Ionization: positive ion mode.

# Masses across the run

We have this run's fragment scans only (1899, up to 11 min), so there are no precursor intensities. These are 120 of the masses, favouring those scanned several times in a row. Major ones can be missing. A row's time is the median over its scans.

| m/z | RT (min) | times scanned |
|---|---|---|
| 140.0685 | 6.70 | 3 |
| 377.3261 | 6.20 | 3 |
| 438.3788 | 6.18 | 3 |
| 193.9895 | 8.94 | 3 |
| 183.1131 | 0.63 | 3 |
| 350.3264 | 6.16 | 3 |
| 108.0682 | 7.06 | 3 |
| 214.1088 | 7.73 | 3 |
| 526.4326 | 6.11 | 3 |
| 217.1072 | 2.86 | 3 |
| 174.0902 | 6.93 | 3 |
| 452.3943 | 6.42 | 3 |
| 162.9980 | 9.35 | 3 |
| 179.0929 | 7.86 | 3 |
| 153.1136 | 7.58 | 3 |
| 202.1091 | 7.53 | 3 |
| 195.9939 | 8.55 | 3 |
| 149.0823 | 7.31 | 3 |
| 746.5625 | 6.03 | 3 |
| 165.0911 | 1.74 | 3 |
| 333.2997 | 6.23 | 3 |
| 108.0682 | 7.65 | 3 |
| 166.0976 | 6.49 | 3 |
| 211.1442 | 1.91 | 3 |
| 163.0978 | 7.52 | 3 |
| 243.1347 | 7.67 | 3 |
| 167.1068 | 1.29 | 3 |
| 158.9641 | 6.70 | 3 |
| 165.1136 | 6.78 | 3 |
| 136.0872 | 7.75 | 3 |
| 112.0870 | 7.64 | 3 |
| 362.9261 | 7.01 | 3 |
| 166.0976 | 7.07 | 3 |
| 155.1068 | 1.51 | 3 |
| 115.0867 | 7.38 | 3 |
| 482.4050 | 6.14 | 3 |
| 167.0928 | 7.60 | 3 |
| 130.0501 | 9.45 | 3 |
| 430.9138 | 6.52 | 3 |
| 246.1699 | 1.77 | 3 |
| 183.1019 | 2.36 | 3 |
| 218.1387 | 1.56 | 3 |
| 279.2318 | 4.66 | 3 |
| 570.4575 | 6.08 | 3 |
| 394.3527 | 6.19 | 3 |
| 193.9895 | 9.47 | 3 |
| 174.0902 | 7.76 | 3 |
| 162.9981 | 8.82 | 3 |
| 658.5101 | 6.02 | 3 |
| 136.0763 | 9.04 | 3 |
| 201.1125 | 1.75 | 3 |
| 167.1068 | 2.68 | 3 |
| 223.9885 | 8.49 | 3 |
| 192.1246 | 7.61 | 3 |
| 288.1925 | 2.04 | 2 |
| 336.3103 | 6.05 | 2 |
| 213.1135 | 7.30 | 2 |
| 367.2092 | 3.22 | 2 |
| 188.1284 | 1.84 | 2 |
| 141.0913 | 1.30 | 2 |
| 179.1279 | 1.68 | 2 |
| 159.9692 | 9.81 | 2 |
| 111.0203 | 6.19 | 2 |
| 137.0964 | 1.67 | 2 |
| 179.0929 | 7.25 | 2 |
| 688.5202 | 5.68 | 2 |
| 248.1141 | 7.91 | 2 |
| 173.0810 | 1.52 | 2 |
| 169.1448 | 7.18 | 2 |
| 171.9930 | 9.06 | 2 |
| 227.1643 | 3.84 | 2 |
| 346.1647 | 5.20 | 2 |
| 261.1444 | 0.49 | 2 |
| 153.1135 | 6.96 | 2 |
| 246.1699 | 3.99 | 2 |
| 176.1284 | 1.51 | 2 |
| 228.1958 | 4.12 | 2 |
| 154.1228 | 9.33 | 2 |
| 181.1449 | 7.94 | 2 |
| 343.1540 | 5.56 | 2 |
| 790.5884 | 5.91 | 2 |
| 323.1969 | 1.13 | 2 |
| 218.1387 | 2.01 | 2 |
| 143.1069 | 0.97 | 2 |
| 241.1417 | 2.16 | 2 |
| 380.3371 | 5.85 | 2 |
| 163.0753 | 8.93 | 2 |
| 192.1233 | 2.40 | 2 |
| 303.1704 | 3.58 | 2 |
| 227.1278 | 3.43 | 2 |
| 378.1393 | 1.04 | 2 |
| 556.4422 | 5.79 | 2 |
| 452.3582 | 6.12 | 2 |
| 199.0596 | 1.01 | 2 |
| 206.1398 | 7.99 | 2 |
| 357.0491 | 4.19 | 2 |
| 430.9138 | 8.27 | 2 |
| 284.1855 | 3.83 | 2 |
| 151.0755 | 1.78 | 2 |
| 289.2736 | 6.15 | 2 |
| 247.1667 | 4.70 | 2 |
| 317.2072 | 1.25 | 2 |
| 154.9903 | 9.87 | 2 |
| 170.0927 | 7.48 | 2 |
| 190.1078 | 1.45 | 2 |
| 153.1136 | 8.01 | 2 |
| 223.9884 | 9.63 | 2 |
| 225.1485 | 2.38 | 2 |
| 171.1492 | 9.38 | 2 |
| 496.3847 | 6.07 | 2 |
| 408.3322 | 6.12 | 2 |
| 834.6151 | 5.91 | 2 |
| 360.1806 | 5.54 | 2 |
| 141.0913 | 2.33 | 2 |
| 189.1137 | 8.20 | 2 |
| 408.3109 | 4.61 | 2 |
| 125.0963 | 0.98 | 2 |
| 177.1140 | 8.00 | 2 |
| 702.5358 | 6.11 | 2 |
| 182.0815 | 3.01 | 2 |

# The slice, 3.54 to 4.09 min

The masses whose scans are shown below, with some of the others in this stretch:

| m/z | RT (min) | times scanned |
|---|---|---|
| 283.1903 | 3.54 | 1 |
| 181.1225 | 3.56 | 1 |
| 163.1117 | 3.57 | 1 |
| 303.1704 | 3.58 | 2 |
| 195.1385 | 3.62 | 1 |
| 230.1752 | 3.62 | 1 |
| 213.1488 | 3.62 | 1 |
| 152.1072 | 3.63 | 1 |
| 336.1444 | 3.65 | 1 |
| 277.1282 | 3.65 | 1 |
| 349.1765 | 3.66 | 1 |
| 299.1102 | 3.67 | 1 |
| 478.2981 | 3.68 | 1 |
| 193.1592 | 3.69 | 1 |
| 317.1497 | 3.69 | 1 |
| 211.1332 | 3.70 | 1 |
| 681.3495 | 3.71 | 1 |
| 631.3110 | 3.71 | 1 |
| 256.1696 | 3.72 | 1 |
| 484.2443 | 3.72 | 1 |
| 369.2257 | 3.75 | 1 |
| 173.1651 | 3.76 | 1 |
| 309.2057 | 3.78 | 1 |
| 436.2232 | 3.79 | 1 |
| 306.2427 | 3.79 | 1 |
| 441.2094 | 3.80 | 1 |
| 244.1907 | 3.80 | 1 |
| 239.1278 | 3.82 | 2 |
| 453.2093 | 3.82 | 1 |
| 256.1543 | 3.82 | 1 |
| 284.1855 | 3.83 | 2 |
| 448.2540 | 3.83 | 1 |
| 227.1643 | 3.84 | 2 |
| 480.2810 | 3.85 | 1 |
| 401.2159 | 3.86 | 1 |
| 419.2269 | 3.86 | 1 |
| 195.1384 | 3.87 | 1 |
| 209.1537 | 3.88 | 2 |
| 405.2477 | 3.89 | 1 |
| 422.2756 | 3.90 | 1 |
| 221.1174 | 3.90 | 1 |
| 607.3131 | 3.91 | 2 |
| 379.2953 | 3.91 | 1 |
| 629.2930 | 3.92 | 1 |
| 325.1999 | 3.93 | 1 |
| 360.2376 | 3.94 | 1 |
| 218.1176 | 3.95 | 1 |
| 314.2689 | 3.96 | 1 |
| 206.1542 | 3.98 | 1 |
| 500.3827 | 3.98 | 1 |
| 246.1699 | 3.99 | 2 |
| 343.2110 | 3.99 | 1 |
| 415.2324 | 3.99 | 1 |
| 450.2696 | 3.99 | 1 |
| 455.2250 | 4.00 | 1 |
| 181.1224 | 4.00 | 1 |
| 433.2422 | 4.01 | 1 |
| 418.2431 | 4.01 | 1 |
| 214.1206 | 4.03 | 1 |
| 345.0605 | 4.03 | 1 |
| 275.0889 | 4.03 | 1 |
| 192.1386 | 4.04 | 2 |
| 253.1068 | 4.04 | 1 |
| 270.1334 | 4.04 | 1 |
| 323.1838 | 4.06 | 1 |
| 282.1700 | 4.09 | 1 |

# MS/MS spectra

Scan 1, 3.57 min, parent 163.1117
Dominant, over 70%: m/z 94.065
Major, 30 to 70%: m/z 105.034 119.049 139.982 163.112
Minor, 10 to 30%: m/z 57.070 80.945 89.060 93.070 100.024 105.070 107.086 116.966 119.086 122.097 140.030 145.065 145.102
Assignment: The ion is C11H15O+.

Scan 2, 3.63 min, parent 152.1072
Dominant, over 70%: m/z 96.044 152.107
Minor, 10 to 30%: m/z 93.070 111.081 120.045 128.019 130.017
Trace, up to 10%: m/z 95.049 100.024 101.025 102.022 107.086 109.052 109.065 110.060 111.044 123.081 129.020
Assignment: C9H14NO+; most likely C9H13NO as [M+H]+. No structure assigned. (p = 0.81).
Assigned peaks:
93.070 C7H9+ loss of C2H5NO
95.049 C6H7O+ loss of C3H7N
96.044 C5H6NO+ loss of C4H8
107.086 C8H11+ loss of CH3NO
109.065 C7H9O+ loss of C2H5N
110.060 C6H8NO+ loss of C3H6
111.081 C7H11O+ loss of C2H3N
123.081 C8H11O+ loss of CH3N
152.107 C9H14NO+ (precursor)

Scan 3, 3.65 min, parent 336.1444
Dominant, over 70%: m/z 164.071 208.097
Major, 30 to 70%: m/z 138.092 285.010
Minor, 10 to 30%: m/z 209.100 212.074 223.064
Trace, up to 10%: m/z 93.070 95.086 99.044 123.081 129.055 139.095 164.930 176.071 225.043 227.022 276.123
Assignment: Tentative composition C17H22NO6+. (p = 0.78).
Assigned peaks:
93.070 C7H9+
95.086 C7H11+
99.044 C5H7O2+
123.081 C8H11O+
129.055 C6H9O3+
138.092 C8H12NO+
164.071 C9H10NO2+
176.071 C10H10NO2+
208.097 C11H14NO3+
276.123 C15H18NO4+ loss of C2H4O2

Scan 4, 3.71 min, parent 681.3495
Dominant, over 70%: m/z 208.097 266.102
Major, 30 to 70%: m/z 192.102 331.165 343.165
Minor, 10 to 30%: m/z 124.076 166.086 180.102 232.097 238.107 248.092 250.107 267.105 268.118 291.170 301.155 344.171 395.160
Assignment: By mass alone: 166.086 C9H12NO2+, 124.076 C7H10NO+. Candidate ion formulas, none certain: C36H49N4O9+, score 0.09.

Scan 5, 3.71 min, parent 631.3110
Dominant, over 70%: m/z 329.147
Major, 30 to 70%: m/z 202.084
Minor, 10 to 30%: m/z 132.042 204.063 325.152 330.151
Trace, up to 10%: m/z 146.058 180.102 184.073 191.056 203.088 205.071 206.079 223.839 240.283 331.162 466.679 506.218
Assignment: Tentative composition C33H44N4NaO7+. (p = 0.51).
Ranked candidates for C33H44N4O7 [M+Na]+:
0.25 CCC1=C(C)C(Cc2[nH]c(Cc3[nH]c(CC4NC(=O)C(C)=C4CCO)c(C)c3CCC(=O)O)c(CCC(=O)O)c2C)NC1=O
0.75 other
Assigned peaks:
132.042 C6H7NNaO+
180.102 C10H14NO2+
202.084 C10H13NNaO2+
204.063 C9H11NNaO3+
206.079 C9H13NNaO3+
329.147 C16H22N2NaO4+

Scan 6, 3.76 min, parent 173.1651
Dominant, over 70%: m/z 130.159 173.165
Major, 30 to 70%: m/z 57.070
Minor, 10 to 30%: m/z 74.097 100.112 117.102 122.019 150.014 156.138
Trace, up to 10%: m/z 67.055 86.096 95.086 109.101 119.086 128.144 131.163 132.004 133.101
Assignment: [M+H]+ of C9H20N2O; a weak lead is 1,1-dibutylurea, CCCCN(CCCC)C(N)=O or something close to it. (p = 0.50). Likely class: Organic carbonic acids and derivatives.
Ranked candidates for C9H20N2O [M+H]+:
0.38 1,1-dibutylurea, CCCCN(CCCC)C(N)=O
0.62 other
Assigned peaks:
57.070 C4H9+
67.055 C5H7+
74.097 C4H12N+ loss of C5H9NO
86.096 C5H12N+ loss of C4H9NO
95.086 C7H11+
100.112 C6H14N+ loss of C3H7NO
109.101 C8H13+
117.102 C5H13N2O+ loss of C4H8
128.144 C8H18N+ loss of CH3NO
130.159 C8H20N+ loss of HNCO
156.138 C9H18NO+ loss of NH3
173.165 C9H21N2O+ (precursor)

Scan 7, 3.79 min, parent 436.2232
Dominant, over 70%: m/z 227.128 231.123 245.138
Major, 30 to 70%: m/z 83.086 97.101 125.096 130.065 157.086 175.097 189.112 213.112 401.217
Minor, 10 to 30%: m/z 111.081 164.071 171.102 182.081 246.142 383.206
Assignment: Tentative composition C25H30N3O4+. A better scan would help confirm this. (p = 0.79).
Assigned peaks:
83.086 C6H11+
97.101 C7H13+
111.081 C7H11O+
125.096 C8H13O+
130.065 C9H8N+
157.086 C8H13O3+
164.071 C9H10NO2+
171.102 C9H15O3+
175.097 C8H15O4+
182.081 C9H12NO3+
189.112 C9H17O4+
213.112 C11H17O4+
227.128 C12H19O4+

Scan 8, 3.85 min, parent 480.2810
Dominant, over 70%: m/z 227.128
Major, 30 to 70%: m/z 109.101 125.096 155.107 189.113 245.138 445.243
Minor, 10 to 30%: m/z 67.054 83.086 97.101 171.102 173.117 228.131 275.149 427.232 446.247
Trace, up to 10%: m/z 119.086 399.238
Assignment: Tentative composition C22H42NO10+.
Assigned peaks:
67.054 C5H7+
83.086 C6H11+
97.101 C7H13+
109.101 C8H13+
119.086 C9H11+
125.096 C8H13O+
155.107 C9H15O2+
171.102 C9H15O3+
173.117 C9H17O3+
189.113 C9H17O4+
227.128 C12H19O4+
245.138 C12H21O5+
275.149 C13H23O6+
399.238 C21H35O7+
427.232 C22H35O8+ loss of 2 H2O + NH3
445.243 C22H37O9+ loss of H2O + NH3

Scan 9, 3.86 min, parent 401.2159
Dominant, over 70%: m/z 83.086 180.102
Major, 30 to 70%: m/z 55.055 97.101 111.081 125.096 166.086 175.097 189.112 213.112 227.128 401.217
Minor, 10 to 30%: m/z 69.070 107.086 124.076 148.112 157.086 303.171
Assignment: Tentative composition C20H33O8+. This ion alone may not settle the call. (p = 0.63).
Assigned peaks:
55.055 C4H7+
69.070 C5H9+
83.086 C6H11+
97.101 C7H13+
107.086 C8H11+
111.081 C7H11O+
125.096 C8H13O+
157.086 C8H13O3+
175.097 C8H15O4+
189.112 C9H17O4+
213.112 C11H17O4+
227.128 C12H19O4+
401.217 C20H33O8+ (precursor)

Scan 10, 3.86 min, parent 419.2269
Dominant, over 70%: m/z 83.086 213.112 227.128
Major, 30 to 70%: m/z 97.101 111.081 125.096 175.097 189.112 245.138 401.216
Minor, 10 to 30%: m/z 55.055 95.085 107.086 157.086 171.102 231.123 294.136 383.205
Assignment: Tentative composition C20H35O9+.
Assigned peaks:
55.055 C4H7+
83.086 C6H11+
95.085 C7H11+
97.101 C7H13+
107.086 C8H11+
111.081 C7H11O+
125.096 C8H13O+
157.086 C8H13O3+
171.102 C9H15O3+
175.097 C8H15O4+
189.112 C9H17O4+
213.112 C11H17O4+
227.128 C12H19O4+
231.123 C11H19O5+
245.138 C12H21O5+
401.216 C20H33O8+ loss of H2O

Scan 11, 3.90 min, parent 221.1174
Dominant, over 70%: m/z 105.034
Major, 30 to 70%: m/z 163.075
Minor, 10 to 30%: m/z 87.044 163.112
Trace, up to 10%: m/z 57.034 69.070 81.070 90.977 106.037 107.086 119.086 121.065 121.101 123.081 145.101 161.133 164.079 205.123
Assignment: C13H17O3+; most likely C13H16O3 as [M+H]+. No structure assigned. (p = 0.82).
Assigned peaks:
57.034 C3H5O+
81.070 C6H9+
87.044 C4H7O2+
105.034 C7H5O+
107.086 C8H11+
121.101 C9H13+
123.081 C8H11O+ loss of C5H6O2
145.101 C11H13+ loss of C2H4O3
163.075 C10H11O2+ loss of C3H6O
163.112 C11H15O+ loss of C2H2O2

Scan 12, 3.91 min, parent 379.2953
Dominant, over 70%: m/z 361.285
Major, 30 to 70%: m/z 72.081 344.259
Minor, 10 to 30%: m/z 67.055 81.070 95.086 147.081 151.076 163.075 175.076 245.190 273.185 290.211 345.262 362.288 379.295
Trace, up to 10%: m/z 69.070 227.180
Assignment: C22H39N2O3+; most likely C22H38N2O3 as [M+H]+. No structure assigned. (p = 0.88).
Assigned peaks:
67.055 C5H7+
69.070 C5H9+
72.081 C4H10N+
81.070 C6H9+
95.086 C7H11+
147.081 C10H11O+
151.076 C9H11O2+
163.075 C10H11O2+
175.076 C11H11O2+
245.190 C17H25O+
290.211 C18H28NO2+ loss of C4H11NO
344.259 C22H34NO2+ loss of H2O + NH3
361.285 C22H37N2O2+ loss of H2O
379.295 C22H39N2O3+ (precursor)

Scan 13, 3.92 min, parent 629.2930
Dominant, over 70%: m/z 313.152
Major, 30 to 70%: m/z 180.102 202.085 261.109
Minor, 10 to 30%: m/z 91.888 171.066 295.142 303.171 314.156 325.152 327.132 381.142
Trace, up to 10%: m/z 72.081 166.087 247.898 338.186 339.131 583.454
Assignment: C33H42N4NaO7+; most likely C33H42N4O7 as [M+Na]+. No structure assigned. (p = 0.82). Likely class: Tetrapyrroles and derivatives.
Assigned peaks:
72.081 C4H10N+
166.087 C9H12NO2+
180.102 C10H14NO2+
202.085 C10H13NNaO2+
261.109 C13H18NaO4+
295.142 C16H20N2NaO2+
303.171 C17H23N2O3+
313.152 C16H22N2NaO3+
327.132 C16H20N2NaO4+
338.186 C20H24N3O2+
339.131 C14H19N4O6+

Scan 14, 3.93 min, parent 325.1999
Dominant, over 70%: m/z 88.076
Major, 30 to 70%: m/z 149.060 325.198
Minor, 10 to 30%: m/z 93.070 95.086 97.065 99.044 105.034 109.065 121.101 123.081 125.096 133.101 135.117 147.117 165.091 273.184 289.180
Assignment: Tentative composition C18H29O5+. A better scan would help confirm this. (p = 0.66).
Assigned peaks:
93.070 C7H9+
95.086 C7H11+
97.065 C6H9O+
99.044 C5H7O2+
105.034 C7H5O+
109.065 C7H9O+
121.101 C9H13+
123.081 C8H11O+
125.096 C8H13O+
133.101 C10H13+
135.117 C10H15+
147.117 C11H15+
149.060 C9H9O2+
165.091 C10H13O2+
289.180 C18H25O3+ loss of 2 H2O
325.198 C18H29O5+ (precursor)

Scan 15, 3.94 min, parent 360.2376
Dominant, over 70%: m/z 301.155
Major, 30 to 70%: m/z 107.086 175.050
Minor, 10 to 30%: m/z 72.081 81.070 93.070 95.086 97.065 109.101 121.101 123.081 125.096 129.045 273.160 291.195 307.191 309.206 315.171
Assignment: The ion is C18H34NO6+. A better scan would help confirm this. (p = 0.95).
Assigned peaks:
81.070 C6H9+
93.070 C7H9+
95.086 C7H11+
97.065 C6H9O+
107.086 C8H11+
109.101 C8H13+
121.101 C9H13+
123.081 C8H11O+
125.096 C8H13O+
307.191 C18H27O4+ loss of 2 H2O + NH3

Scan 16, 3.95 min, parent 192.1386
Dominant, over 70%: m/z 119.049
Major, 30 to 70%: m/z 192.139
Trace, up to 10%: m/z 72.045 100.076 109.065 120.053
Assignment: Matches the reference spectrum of DEET. Formula C12H17NO, ion [M+H]+, structure CCN(CC)C(=O)c1cccc(C)c1. Compound class: Benzenoids > Benzene and substituted derivatives.
Assigned peaks:
72.045 C3H6NO+
100.076 C5H10NO+ (*C(=O)N(CC)CC)
109.065 C7H9O+ loss of C5H9N
119.049 C8H7O+ (*C(=O)c1cccc(C)c1)
192.139 C12H18NO+ (precursor)

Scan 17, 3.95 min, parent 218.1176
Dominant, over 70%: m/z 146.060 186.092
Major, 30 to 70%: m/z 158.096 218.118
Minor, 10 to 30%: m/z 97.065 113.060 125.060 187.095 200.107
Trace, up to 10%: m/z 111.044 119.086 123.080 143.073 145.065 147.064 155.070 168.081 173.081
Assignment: The ion is C13H16NO2+. (p = 1.00).
Assigned peaks:
97.065 C6H9O+
111.044 C6H7O2+
113.060 C6H9O2+
119.086 C9H11+ loss of C4H5NO2
123.080 C8H11O+ loss of C5H5NO
125.060 C7H9O2+ loss of C6H7N
145.065 C10H9O+ loss of C3H7NO
146.060 C9H8NO+ loss of C4H8O
158.096 C11H12N+ loss of C2H4O2
168.081 C12H10N+
186.092 C12H12NO+ loss of CH4O
200.107 C13H14NO+ loss of H2O
218.118 C13H16NO2+ (precursor)

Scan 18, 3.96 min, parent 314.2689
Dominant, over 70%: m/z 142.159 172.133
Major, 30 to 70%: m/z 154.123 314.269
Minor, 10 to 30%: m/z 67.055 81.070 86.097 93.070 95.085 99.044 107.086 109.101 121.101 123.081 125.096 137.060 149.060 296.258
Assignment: The ion is C18H36NO3+. (p = 0.99).
Assigned peaks:
67.055 C5H7+
81.070 C6H9+
86.097 C5H12N+
93.070 C7H9+
95.085 C7H11+
99.044 C5H7O2+
107.086 C8H11+
109.101 C8H13+
121.101 C9H13+
123.081 C8H11O+
125.096 C8H13O+
137.060 C8H9O2+
142.159 C9H20N+
154.123 C9H16NO+
172.133 C9H18NO2+
296.258 C18H34NO2+ loss of H2O
314.269 C18H36NO3+ (precursor)

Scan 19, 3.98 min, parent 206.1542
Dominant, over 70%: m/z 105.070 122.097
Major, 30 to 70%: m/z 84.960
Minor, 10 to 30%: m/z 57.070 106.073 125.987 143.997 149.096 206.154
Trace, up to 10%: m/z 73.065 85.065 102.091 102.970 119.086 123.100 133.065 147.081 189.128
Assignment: C13H20NO+; most likely C13H19NO as [M+H]+. No structure assigned. (p = 0.98).
Assigned peaks:
57.070 C4H9+
73.065 C4H9O+
85.065 C5H9O+
105.070 C8H9+
122.097 C8H12N+ loss of C5H8O
133.065 C9H9O+ loss of C4H11N
149.096 C10H13O+ loss of C3H7N
189.128 C13H17O+ loss of NH3
206.154 C13H20NO+ (precursor)

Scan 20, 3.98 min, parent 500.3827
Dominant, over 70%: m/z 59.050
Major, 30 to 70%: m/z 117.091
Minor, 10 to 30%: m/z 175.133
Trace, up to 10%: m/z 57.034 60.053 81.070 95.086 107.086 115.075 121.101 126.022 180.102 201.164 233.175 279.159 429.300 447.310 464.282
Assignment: By mass alone: 117.091 C6H13O2+, 59.050 C3H7O+, 57.034 C3H5O+.

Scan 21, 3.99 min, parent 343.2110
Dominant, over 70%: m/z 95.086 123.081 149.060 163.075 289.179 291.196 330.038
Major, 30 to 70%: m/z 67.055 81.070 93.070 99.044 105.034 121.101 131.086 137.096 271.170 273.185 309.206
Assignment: Tentative composition C18H31O6+. This ion alone may not settle the call. (p = 0.77).
Assigned peaks:
67.055 C5H7+
81.070 C6H9+
93.070 C7H9+
95.086 C7H11+
99.044 C5H7O2+
105.034 C7H5O+
121.101 C9H13+
123.081 C8H11O+
131.086 C10H11+
137.096 C9H13O+
149.060 C9H9O2+
163.075 C10H11O2+
271.170 C18H23O2+
289.179 C18H25O3+ loss of 3 H2O

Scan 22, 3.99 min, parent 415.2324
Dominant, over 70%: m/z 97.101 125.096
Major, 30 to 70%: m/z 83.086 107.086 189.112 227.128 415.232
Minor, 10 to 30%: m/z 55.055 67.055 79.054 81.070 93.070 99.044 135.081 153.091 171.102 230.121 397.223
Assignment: The ion is C21H35O8+. (p = 0.94).
Assigned peaks:
55.055 C4H7+
67.055 C5H7+
79.054 C6H7+
81.070 C6H9+
83.086 C6H11+
93.070 C7H9+
97.101 C7H13+
99.044 C5H7O2+
107.086 C8H11+
125.096 C8H13O+
135.081 C9H11O+
153.091 C9H13O2+
171.102 C9H15O3+
189.112 C9H17O4+
227.128 C12H19O4+
397.223 C21H33O7+ loss of H2O
415.232 C21H35O8+ (precursor)

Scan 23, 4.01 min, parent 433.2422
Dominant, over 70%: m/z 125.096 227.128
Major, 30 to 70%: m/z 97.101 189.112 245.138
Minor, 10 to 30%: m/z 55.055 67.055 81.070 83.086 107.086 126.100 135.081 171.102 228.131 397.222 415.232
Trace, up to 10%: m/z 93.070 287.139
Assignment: Tentative composition C21H37O9+.
Assigned peaks:
55.055 C4H7+
67.055 C5H7+
81.070 C6H9+
83.086 C6H11+
93.070 C7H9+
97.101 C7H13+
107.086 C8H11+
125.096 C8H13O+
135.081 C9H11O+
171.102 C9H15O3+
189.112 C9H17O4+
227.128 C12H19O4+
245.138 C12H21O5+
397.222 C21H33O7+ loss of 2 H2O
415.232 C21H35O8+ loss of H2O

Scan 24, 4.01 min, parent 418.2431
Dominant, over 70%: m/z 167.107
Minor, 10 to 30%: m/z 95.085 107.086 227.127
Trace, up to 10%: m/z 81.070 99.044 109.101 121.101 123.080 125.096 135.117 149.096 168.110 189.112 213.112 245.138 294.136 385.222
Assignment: C20H36NO8+; most likely C20H32O8 as [M+NH4]+. No structure assigned. (p = 0.74).
Assigned peaks:
81.070 C6H9+
95.085 C7H11+
99.044 C5H7O2+
107.086 C8H11+
109.101 C8H13+
123.080 C8H11O+
125.096 C8H13O+
149.096 C10H13O+
167.107 C10H15O2+
189.112 C9H17O4+
213.112 C11H17O4+
227.127 C12H19O4+
245.138 C12H21O5+

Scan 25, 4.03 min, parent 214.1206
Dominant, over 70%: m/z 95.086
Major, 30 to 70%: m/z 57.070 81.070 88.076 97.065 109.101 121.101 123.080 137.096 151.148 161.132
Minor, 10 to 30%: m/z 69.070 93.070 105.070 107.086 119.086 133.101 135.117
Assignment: Comes out with scan 16, and together they fit one molecule, C12H17NO, as [M+H]+ there and [M+Na]+ here. So this ion is probably C12H17NNaO+.
Assigned peaks:
57.070 C4H9+
69.070 C5H9+
81.070 C6H9+
88.076 C4H10NO+
93.070 C7H9+
95.086 C7H11+
97.065 C6H9O+
105.070 C8H9+
107.086 C8H11+
109.101 C8H13+
119.086 C9H11+ loss of C3H6NNaO
121.101 C9H13+ loss of C3H4NNaO
123.080 C8H11O+ loss of C4H6NNa
133.101 C10H13+ loss of C2H4NNaO
135.117 C10H15+ loss of C2H2NNaO
137.096 C9H13O+ loss of C3H4NNa
161.132 C12H17+ loss of NNaO

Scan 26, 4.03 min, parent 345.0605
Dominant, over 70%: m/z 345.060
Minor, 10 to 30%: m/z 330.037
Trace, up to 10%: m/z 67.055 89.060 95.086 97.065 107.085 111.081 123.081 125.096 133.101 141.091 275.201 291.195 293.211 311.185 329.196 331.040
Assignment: C17H13O8+; most likely C17H12O8 as [M+H]+. No structure assigned. (p = 0.92).
Assigned peaks:
67.055 C5H7+
330.037 C16H10O8+•
345.060 C17H13O8+ (precursor)

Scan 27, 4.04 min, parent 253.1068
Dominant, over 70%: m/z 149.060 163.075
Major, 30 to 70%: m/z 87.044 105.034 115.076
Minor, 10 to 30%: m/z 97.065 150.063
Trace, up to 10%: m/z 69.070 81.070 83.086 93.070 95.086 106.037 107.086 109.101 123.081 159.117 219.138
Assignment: C13H17O5+; most likely C13H16O5 as [M+H]+. No structure assigned. (p = 0.93). Likely class: Benzene and substituted derivatives.
Assigned peaks:
69.070 C5H9+
81.070 C6H9+
83.086 C6H11+
87.044 C4H7O2+
93.070 C7H9+
95.086 C7H11+
97.065 C6H9O+
105.034 C7H5O+
107.086 C8H11+
109.101 C8H13+
115.076 C6H11O2+
123.081 C8H11O+
149.060 C9H9O2+
163.075 C10H11O2+ loss of C3H6O3

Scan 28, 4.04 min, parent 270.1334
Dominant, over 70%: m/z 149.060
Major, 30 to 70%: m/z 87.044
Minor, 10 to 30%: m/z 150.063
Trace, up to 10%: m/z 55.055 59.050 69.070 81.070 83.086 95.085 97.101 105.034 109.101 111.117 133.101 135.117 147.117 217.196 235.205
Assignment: Appears at about the same time as scan 27, and the two masses fit one molecule, C13H16O5, as [M+H]+ there and [M+NH4]+ here. That would make the ion C13H20NO5+.
Ranked candidates for C13H16O5 [M+NH4]+:
0.15 2-(2-acetyloxyethoxy)ethyl benzoate, CC(=O)OCCOCCOC(=O)c1ccccc1 (in silico)
0.09 2-hydroxyethyl 2-(2-phenyl-1,3-dioxolan-2-yl)acetate, O=C(CC1(c2ccccc2)OCCO1)OCCO
0.76 other
Assigned peaks:
59.050 C3H7O+
69.070 C5H9+
81.070 C6H9+
83.086 C6H11+
87.044 C4H7O2+
95.085 C7H11+
97.101 C7H13+
105.034 C7H5O+
109.101 C8H13+
133.101 C10H13+
135.117 C10H15+
147.117 C11H15+
149.060 C9H9O2+

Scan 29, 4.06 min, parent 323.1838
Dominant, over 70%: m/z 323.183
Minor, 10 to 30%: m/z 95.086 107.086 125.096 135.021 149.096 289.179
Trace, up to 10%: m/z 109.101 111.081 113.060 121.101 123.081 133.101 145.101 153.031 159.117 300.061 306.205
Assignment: By mass alone: 159.117 C12H15+, 149.096 C10H13O+, 145.101 C11H13+, 133.101 C10H13+, 125.096 C8H13O+, 123.081 C8H11O+, 121.101 C9H13+, 113.060 C6H9O2+, 111.081 C7H11O+, 109.101 C8H13+, 107.086 C8H11+, 95.086 C7H11+.

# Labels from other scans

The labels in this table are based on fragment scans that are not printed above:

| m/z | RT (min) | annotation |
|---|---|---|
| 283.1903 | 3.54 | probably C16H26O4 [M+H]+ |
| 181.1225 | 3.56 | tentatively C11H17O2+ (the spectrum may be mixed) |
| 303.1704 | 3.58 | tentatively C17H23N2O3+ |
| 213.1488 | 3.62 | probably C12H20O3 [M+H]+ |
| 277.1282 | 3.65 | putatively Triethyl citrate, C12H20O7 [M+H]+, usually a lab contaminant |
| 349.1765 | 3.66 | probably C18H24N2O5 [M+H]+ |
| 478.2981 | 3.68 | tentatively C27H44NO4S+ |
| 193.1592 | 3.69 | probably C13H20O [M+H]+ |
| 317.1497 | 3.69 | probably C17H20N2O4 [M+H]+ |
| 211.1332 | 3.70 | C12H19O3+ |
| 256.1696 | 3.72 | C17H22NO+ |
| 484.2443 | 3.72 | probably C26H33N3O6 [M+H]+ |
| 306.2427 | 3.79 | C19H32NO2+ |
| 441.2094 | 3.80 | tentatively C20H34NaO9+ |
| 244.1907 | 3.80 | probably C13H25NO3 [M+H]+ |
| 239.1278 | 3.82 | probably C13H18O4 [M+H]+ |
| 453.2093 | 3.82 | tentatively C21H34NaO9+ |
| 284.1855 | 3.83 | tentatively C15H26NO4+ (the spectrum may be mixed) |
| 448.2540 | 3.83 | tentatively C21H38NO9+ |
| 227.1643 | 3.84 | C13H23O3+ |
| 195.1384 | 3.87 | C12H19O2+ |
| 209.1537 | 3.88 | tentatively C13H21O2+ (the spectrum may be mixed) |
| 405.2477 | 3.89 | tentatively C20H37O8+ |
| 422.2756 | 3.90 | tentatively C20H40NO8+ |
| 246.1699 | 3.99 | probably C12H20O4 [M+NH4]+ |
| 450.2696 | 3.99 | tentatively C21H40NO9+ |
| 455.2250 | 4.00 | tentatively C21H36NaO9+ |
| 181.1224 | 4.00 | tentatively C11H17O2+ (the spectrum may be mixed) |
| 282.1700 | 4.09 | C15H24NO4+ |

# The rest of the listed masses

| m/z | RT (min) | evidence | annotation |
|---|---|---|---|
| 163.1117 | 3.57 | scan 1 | probably C11H15O+ |
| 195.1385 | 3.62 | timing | probably [M+H-H2O]+ of the molecule that gives 213.1488 (C12H20O3) |
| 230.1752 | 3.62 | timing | probably [M+NH4]+ of the molecule that gives 213.1488 (C12H20O3) |
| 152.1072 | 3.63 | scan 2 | probably C9H13NO [M+H]+ |
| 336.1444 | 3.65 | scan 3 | tentatively C17H22NO6+ |
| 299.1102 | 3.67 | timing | probably [M+Na]+ of the molecule that gives 277.1282 (putatively Triethyl citrate), usually a lab contaminant |
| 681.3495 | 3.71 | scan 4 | no label |
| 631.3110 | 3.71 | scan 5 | tentatively C33H44N4NaO7+ |
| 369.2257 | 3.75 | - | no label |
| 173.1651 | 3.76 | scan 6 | tentatively 1,1-dibutylurea or an isomer, C9H20N2O [M+H]+ |
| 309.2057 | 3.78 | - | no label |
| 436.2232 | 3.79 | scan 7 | tentatively C25H30N3O4+ |
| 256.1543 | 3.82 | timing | probably [M+NH4]+ of the molecule that gives 239.1278 (C13H18O4) |
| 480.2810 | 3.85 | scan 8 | tentatively C22H42NO10+ |
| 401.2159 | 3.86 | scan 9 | tentatively C20H33O8+ |
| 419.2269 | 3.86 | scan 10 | tentatively C20H35O9+ |
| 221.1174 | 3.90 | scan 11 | probably C13H16O3 [M+H]+ |
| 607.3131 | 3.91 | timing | probably [M+H]+ of the molecule that gives 629.2930 (C33H42N4O7) |
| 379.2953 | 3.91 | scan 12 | probably C22H38N2O3 [M+H]+ |
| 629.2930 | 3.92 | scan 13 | probably C33H42N4O7 [M+Na]+ |
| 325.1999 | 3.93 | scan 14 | tentatively C18H29O5+ |
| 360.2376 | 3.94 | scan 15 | probably C18H34NO6+ |
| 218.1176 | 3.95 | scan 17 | C13H16NO2+ |
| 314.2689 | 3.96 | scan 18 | C18H36NO3+ |
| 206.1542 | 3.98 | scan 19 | probably C13H19NO [M+H]+ |
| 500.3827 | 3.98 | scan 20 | no label |
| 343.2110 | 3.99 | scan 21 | tentatively C18H31O6+ |
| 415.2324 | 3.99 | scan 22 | C21H35O8+ |
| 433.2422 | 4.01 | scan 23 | tentatively C21H37O9+ |
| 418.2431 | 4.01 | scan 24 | probably C20H32O8 [M+NH4]+ |
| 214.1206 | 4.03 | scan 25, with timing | probably [M+Na]+ of the molecule that gives 192.1386 (putatively DEET) |
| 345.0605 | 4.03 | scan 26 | probably C17H12O8 [M+H]+ |
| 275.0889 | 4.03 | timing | probably [M+Na]+ of the molecule that gives 253.1068 (C13H16O5) |
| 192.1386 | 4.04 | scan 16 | putatively DEET, C12H17NO [M+H]+ |
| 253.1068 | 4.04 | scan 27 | probably C13H16O5 [M+H]+ |
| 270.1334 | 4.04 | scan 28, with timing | probably [M+NH4]+ of the molecule that gives 253.1068 (C13H16O5) |
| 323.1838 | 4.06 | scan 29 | no label |

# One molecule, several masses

- At 3.62 min, 3 masses probably come from one molecule, C12H20O3: 213.1488 [M+H]+, 230.1752 [M+NH4]+ and 195.1385 [M+H-H2O]+.
- At 3.65 min, 2 masses probably come from one molecule, putatively Triethyl citrate (C12H20O7), usually a lab contaminant: 277.1282 [M+H]+ and 299.1102 [M+Na]+.
- At 3.82 min, 2 masses probably come from one molecule, C13H18O4: 239.1278 [M+H]+ and 256.1543 [M+NH4]+.
- At 3.92 min, 2 masses probably come from one molecule, C33H42N4O7: 629.2930 [M+Na]+ and 607.3131 [M+H]+.
- At 4.04 min, 2 masses probably come from one molecule, putatively DEET (C12H17NO): 192.1386 [M+H]+ and 214.1206 [M+Na]+.
- At 4.04 min, 3 masses probably come from one molecule, C13H16O5: 253.1068 [M+H]+, 275.0889 [M+Na]+ and 270.1334 [M+NH4]+.